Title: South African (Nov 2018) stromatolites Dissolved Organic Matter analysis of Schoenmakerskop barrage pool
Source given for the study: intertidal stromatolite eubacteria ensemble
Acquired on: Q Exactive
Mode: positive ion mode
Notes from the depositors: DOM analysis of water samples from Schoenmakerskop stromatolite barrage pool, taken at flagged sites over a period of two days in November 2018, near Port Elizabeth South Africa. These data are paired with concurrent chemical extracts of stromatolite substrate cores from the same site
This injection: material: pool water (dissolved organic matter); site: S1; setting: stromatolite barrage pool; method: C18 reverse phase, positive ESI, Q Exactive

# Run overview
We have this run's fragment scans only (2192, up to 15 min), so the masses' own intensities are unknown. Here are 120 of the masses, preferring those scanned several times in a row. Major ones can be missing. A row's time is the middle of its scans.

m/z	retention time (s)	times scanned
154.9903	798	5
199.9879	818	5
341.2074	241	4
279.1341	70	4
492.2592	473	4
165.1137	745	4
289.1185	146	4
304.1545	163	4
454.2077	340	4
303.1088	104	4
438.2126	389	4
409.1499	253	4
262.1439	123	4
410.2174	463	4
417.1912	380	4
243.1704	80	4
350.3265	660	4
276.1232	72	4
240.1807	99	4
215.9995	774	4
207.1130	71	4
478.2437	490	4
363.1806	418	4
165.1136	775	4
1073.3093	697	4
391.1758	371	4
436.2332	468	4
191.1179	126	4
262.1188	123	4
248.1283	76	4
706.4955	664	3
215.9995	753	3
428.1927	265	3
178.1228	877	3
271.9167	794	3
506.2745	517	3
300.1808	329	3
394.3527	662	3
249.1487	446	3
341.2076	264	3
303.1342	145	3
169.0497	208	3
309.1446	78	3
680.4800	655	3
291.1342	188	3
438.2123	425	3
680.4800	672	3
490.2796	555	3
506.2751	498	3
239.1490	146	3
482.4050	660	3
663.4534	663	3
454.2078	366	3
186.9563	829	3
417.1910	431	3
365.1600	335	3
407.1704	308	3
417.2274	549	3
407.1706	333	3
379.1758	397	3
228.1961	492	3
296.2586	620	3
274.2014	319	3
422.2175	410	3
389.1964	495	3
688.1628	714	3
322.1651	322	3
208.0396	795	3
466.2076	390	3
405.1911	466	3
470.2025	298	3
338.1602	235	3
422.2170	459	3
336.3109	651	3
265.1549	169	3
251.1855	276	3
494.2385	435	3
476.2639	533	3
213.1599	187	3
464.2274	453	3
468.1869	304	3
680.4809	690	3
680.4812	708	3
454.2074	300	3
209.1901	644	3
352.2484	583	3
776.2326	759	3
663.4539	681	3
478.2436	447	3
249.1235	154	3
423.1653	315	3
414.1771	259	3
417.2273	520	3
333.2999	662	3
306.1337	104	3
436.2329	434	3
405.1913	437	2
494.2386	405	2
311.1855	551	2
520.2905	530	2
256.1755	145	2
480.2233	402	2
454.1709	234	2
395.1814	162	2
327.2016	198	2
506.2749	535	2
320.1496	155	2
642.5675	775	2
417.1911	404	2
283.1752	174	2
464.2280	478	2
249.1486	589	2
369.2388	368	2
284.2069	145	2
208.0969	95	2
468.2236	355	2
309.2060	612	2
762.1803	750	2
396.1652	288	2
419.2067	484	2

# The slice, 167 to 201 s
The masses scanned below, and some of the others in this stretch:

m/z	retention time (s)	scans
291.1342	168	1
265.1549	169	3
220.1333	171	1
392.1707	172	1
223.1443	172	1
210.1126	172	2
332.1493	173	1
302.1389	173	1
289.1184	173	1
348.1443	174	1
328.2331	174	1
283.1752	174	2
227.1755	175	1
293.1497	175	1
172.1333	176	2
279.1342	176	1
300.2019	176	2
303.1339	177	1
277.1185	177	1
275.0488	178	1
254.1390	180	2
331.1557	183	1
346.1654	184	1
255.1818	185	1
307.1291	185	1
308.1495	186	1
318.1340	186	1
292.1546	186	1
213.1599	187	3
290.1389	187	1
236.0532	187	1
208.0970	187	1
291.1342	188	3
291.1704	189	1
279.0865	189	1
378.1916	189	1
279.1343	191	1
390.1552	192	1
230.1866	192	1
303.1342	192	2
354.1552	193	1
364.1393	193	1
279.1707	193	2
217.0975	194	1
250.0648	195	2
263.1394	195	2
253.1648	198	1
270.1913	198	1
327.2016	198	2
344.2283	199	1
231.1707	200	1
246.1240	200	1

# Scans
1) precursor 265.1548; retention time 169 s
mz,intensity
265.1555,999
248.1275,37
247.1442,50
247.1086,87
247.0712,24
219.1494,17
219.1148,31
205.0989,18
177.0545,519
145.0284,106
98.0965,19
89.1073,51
Peaks explained: 248.1275 C14H18NO3+, 247.1442 C14H19N2O2+, 177.0545 C10H9O3+, 145.0284 C9H5O2+, 89.1073 C4H13N2+. Likely Feruloylputrescine, COc1cc(C=CC(=O)NCCCCN)ccc1O (C14H20N2O3, [M+H]+). Class: Cinnamic acids and derivatives.
Candidates for C14H20N2O3 [M+H]+, with the chance of each:
Feruloylputrescine, COc1cc(C=CC(=O)NCCCCN)ccc1O: 0.74
COc1ccc(C=CC(=O)NCCCCN)cc1O: 0.03
other: 0.23

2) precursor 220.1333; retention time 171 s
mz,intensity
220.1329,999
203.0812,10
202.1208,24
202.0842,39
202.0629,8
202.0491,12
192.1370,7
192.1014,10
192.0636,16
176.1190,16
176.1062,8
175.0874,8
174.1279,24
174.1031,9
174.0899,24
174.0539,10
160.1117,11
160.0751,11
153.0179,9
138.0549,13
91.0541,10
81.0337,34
Mass differences fit CO to 192.1370, C2H4 to 192.1014, CH2O2 to 174.1279, C2H4O2 to 160.1117. Fragments: 174.1279 C12H16N+, 160.1117 C11H14N+, 160.0751 C10H10NO+, 138.0549 C7H8NO2+, 91.0541 C7H7+, 81.0337 C5H5O+. Ion formula C13H18NO2+; adduct and structure open.

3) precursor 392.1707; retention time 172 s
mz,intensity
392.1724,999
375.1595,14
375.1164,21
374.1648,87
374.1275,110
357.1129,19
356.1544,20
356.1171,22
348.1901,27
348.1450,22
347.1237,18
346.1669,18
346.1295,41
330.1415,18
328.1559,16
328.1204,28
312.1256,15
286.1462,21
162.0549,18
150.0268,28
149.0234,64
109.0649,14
Mass differences fit C2H6O to 346.1295. By mass alone: 109.0649 C7H9O+.

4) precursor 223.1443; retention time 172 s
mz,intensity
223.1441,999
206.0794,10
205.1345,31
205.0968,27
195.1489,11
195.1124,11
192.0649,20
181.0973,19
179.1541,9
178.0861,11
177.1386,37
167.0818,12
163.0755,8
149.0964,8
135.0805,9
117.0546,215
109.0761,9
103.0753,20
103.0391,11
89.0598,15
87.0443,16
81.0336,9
Mass differences fit H2O to 205.1345, CH2O2 to 177.1386. Fragments: 205.1345 C12H17N2O+, 181.0973 C9H13N2O2+, 177.1386 C11H17N2+, 167.0818 C8H11N2O2+, 103.0753 C5H11O2+, 87.0443 C4H7O2+. Best ion formula, uncertain: C12H19N2O2+.

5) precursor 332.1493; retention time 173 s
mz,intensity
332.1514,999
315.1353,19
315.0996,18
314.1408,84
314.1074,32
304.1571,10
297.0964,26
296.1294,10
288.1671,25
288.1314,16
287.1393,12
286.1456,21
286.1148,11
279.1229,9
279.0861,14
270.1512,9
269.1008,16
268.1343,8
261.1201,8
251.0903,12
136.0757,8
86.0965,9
By mass alone: 136.0757 C8H10NO+, 86.0965 C5H12N+.

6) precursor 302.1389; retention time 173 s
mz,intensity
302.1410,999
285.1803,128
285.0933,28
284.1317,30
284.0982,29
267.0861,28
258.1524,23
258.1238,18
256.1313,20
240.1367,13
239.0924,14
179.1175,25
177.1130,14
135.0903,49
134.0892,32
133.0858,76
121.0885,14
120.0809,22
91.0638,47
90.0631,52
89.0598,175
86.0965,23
By mass alone: 133.0858 C6H13O3+, 120.0809 C8H10N+, 89.0598 C4H9O2+, 86.0965 C5H12N+.

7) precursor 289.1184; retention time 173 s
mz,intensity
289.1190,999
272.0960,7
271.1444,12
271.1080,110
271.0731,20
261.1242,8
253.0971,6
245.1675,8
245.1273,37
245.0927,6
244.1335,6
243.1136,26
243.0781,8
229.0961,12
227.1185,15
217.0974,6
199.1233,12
Mass differences fit H2O to 271.1080, CO2 to 245.1273, CH2O2 to 243.1136, C2H4O2 to 229.0961. Assigned product ions: 271.1080 C15H15N2O3+, 261.1242 C14H17N2O3+, 253.0971 C15H13N2O2+, 243.1136 C14H15N2O2+, 227.1185 C14H15N2O+, 199.1233 C13H15N2+. [M+H]+ of C15H16N2O4; a weak lead is Apaziquone, Cn1c(C=CCO)c(CO)c2c1C(=O)C=C(N1CC1)C2=O or something close to it.
Candidates for C15H16N2O4 [M+H]+, with the chance of each:
Apaziquone, Cn1c(C=CCO)c(CO)c2c1C(=O)C=C(N1CC1)C2=O: 0.27
CC1=NC(=Cc2[nH]c(C)c(C(=O)O)c2C)C(C)=C1C(=O)O: 0.04
other: 0.69

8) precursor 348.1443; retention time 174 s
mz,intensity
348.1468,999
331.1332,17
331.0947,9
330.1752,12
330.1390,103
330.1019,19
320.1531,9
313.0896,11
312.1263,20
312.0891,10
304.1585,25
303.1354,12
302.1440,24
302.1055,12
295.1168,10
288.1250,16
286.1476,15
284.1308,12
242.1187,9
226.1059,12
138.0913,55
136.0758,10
By mass alone: 138.0913 C8H12NO+, 136.0758 C8H10NO+.

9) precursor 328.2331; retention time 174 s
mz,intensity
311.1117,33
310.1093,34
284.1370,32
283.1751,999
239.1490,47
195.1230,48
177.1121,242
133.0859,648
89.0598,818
Mass differences fit C2H7N to 283.1751. Fragments: 283.1751 C12H27O7+, 177.1121 C8H17O4+, 133.0859 C6H13O3+, 89.0598 C4H9O2+. Tentatively CCOCCOCCOCCOCCOCCOCCO (C14H30O7, [M+NH4]+). Class: Organooxygen compounds.
Candidates for C14H30O7 [M+NH4]+, with the chance of each:
CCOCCOCCOCCOCCOCCOCCO: 0.62
other: 0.38

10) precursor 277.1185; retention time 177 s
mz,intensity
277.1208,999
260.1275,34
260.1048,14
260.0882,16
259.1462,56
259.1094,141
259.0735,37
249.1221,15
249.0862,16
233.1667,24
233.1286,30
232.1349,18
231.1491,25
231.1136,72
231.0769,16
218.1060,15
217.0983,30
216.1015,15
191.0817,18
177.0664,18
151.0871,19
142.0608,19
Mass differences fit CO2 to 233.1286, CH2O2 to 231.1136, C2H6O to 231.0769, C2H4O2 to 217.0983. By mass alone: 151.0871 C8H11N2O+, 142.0608 C5H8N3O2+.

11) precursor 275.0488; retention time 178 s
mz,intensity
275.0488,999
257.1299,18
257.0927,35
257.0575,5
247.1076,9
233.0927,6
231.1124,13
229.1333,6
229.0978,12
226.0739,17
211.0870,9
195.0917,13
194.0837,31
Mass differences fit SO3 to 195.0917. Fragment formulas: 211.0870 C13H11N2O+, 195.0917 C13H11N2+. Ion formula C13H11N2O3S+; adduct and structure open.

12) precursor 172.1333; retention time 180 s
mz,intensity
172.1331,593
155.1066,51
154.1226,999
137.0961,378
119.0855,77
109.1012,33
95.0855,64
[M+H]+, C9H17NO2, NCC1(CC(=O)O)CCCCC1, gabapentin [level 2]

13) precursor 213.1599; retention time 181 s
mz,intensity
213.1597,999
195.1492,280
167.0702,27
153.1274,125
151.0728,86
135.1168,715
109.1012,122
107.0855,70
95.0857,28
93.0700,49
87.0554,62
Assigned product ions: 195.1492 C11H19N2O+, 153.1274 C10H17O+, 135.1168 C10H15+, 109.1012 C8H13+, 107.0855 C8H11+, 87.0554 C3H7N2O+. Ion formula C11H21N2O2+; adduct and structure open.

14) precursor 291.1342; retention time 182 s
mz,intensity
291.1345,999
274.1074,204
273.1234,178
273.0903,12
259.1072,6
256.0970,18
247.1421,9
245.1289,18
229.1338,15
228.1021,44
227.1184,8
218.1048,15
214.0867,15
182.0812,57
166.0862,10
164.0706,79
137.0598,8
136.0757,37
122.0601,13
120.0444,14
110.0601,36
Assigned ions: 274.1074 C15H16NO4+, 273.1234 C15H17N2O3+, 228.1021 C14H14NO2+, 182.0812 C9H12NO3+, 164.0706 C9H10NO2+, 136.0757 C8H10NO+. Ion formula C15H19N2O4+; adduct and structure open.

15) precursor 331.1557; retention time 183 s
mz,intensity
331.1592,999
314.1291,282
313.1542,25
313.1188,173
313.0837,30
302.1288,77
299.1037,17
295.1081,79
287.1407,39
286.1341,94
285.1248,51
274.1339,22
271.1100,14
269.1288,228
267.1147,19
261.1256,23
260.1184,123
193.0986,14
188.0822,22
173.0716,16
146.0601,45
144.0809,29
Mass differences fit NH3 to 314.1291, CH3NO to 286.1341. By mass alone: 144.0809 C10H10N+.

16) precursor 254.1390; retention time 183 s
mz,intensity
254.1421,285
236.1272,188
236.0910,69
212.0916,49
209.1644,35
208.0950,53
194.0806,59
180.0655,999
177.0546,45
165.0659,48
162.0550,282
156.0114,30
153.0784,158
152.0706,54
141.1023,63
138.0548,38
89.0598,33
Peaks explained: 236.1272 C13H18NO3+, 180.0655 C9H10NO3+. Likely formula C13H19NO4 ([M+H]+, ion C13H20NO4+).

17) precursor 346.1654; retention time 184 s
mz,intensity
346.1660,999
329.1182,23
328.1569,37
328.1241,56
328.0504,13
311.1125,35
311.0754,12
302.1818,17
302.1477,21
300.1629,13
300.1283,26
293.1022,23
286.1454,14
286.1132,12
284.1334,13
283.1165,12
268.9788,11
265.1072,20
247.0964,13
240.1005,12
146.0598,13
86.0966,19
By mass alone: 86.0966 C5H12N+.

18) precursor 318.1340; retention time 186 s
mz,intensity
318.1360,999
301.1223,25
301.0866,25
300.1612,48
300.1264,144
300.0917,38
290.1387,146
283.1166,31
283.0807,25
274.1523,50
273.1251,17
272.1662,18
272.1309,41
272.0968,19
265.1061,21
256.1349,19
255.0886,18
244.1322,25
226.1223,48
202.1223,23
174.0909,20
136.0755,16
Mass differences fit CO to 290.1387, C2H2O3 to 244.1322. By mass alone: 136.0755 C8H10NO+.

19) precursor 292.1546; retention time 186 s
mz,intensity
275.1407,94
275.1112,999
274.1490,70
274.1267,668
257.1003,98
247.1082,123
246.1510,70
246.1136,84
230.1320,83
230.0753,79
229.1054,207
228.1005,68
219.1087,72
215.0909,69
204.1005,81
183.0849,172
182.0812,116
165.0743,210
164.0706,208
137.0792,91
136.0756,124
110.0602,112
By mass alone: 136.0756 C8H10NO+, 110.0602 C6H8NO+.

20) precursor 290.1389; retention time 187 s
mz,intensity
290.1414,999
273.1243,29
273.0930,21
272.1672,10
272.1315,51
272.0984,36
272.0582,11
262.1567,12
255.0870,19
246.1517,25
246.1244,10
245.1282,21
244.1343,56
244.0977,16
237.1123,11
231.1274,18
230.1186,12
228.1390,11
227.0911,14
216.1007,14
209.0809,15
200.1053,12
Mass differences fit CH2O2 to 244.1343, C2H6O to 244.0977, C2H4O2 to 230.1186.

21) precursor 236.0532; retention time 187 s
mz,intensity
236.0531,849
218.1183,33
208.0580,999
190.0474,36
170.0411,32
Mass differences fit CO to 208.0580. Candidate ion formulas, none certain: C9H11NNaO5+ 0.26.

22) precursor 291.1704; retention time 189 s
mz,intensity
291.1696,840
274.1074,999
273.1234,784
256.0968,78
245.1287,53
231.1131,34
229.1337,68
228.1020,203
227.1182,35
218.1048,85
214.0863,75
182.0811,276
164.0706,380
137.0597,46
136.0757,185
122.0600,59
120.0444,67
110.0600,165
By mass alone: 136.0757 C8H10NO+, 122.0600 C7H8NO+, 110.0600 C6H8NO+.

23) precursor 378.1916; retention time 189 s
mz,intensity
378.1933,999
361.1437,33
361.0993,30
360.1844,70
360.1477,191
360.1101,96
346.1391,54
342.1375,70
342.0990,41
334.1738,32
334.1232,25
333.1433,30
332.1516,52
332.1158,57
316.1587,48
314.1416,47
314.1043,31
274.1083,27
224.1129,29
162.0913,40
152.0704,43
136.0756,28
By mass alone: 152.0704 C8H10NO2+, 136.0756 C8H10NO+.

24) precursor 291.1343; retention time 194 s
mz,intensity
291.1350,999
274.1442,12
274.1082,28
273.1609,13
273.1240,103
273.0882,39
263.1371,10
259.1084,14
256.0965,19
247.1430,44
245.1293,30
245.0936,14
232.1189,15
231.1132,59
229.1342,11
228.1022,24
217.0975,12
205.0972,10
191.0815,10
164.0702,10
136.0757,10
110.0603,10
Fragments: 273.1240 C15H17N2O3+, 245.1293 C14H17N2O2+, 231.1132 C13H15N2O2+. Ion formula C15H19N2O4+; adduct and structure open.

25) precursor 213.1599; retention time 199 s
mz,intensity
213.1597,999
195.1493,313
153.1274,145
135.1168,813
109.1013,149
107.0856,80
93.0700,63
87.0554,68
Assigned product ions: 195.1493 C11H19N2O+, 153.1274 C10H17O+, 135.1168 C10H15+, 109.1013 C8H13+. Ion formula C11H21N2O2+; adduct and structure open.

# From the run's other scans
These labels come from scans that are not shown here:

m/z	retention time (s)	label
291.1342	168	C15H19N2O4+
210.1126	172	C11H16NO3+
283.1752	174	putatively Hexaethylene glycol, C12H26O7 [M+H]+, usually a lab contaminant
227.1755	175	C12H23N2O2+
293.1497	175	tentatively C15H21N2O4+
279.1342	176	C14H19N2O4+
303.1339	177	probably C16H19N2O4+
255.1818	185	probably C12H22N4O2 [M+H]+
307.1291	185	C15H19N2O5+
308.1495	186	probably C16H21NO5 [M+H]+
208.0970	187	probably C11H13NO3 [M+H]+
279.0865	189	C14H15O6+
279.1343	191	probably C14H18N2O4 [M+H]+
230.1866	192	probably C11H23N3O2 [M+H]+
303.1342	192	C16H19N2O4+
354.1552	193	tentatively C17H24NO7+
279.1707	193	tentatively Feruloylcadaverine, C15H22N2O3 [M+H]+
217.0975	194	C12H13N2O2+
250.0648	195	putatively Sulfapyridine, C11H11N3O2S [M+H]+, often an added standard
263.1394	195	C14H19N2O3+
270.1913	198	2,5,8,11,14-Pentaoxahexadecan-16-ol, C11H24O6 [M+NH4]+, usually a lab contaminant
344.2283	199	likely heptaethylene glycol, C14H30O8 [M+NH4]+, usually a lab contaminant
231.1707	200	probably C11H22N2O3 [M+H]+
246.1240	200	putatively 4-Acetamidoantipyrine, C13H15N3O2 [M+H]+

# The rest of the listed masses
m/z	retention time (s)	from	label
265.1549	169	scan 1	likely Feruloylputrescine, C14H20N2O3 [M+H]+
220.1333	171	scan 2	C13H18NO2+
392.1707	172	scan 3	unknown
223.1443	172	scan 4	tentatively C12H19N2O2+
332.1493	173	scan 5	unknown
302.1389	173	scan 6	unknown
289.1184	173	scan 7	tentatively Apaziquone or an isomer, C15H16N2O4 [M+H]+
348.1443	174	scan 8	unknown
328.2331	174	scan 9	tentatively CCOCCOCCOCCOCCOCCOCCO, C14H30O7 [M+NH4]+, usually a lab contaminant
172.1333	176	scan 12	putatively gabapentin, C9H17NO2 [M+H]+
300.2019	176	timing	probably [M+NH4]+ of the molecule that gives 283.1752 (putatively Hexaethylene glycol), usually a lab contaminant
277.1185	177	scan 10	unknown
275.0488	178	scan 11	probably C13H11N2O3S+
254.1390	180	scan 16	probably C13H19NO4 [M+H]+
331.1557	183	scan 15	unknown
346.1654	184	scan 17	unknown
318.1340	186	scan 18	unknown
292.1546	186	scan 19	unknown
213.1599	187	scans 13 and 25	C11H21N2O2+
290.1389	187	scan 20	unknown
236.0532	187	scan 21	unknown
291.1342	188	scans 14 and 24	C15H19N2O4+
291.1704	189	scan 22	unknown
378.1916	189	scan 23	unknown
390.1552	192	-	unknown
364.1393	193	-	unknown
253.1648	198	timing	probably [M+H]+ of the molecule that gives 270.1913 (2,5,8,11,14-Pentaoxahexadecan-16-ol), usually a lab contaminant
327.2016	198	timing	probably [M+H]+ of the molecule that gives 344.2283 (likely heptaethylene glycol), usually a lab contaminant

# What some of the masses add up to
- At 174 s, 2 masses probably come from one molecule, putatively Hexaethylene glycol (C12H26O7), usually a lab contaminant: 283.1752 [M+H]+ and 300.2019 [M+NH4]+.
- At 198 s, 2 masses probably come from one molecule, 2,5,8,11,14-Pentaoxahexadecan-16-ol (C11H24O6), usually a lab contaminant: 270.1913 [M+NH4]+ and 253.1648 [M+H]+.
- At 199 s, 2 masses probably come from one molecule, likely heptaethylene glycol (C14H30O8), usually a lab contaminant: 344.2283 [M+NH4]+ and 327.2016 [M+H]+.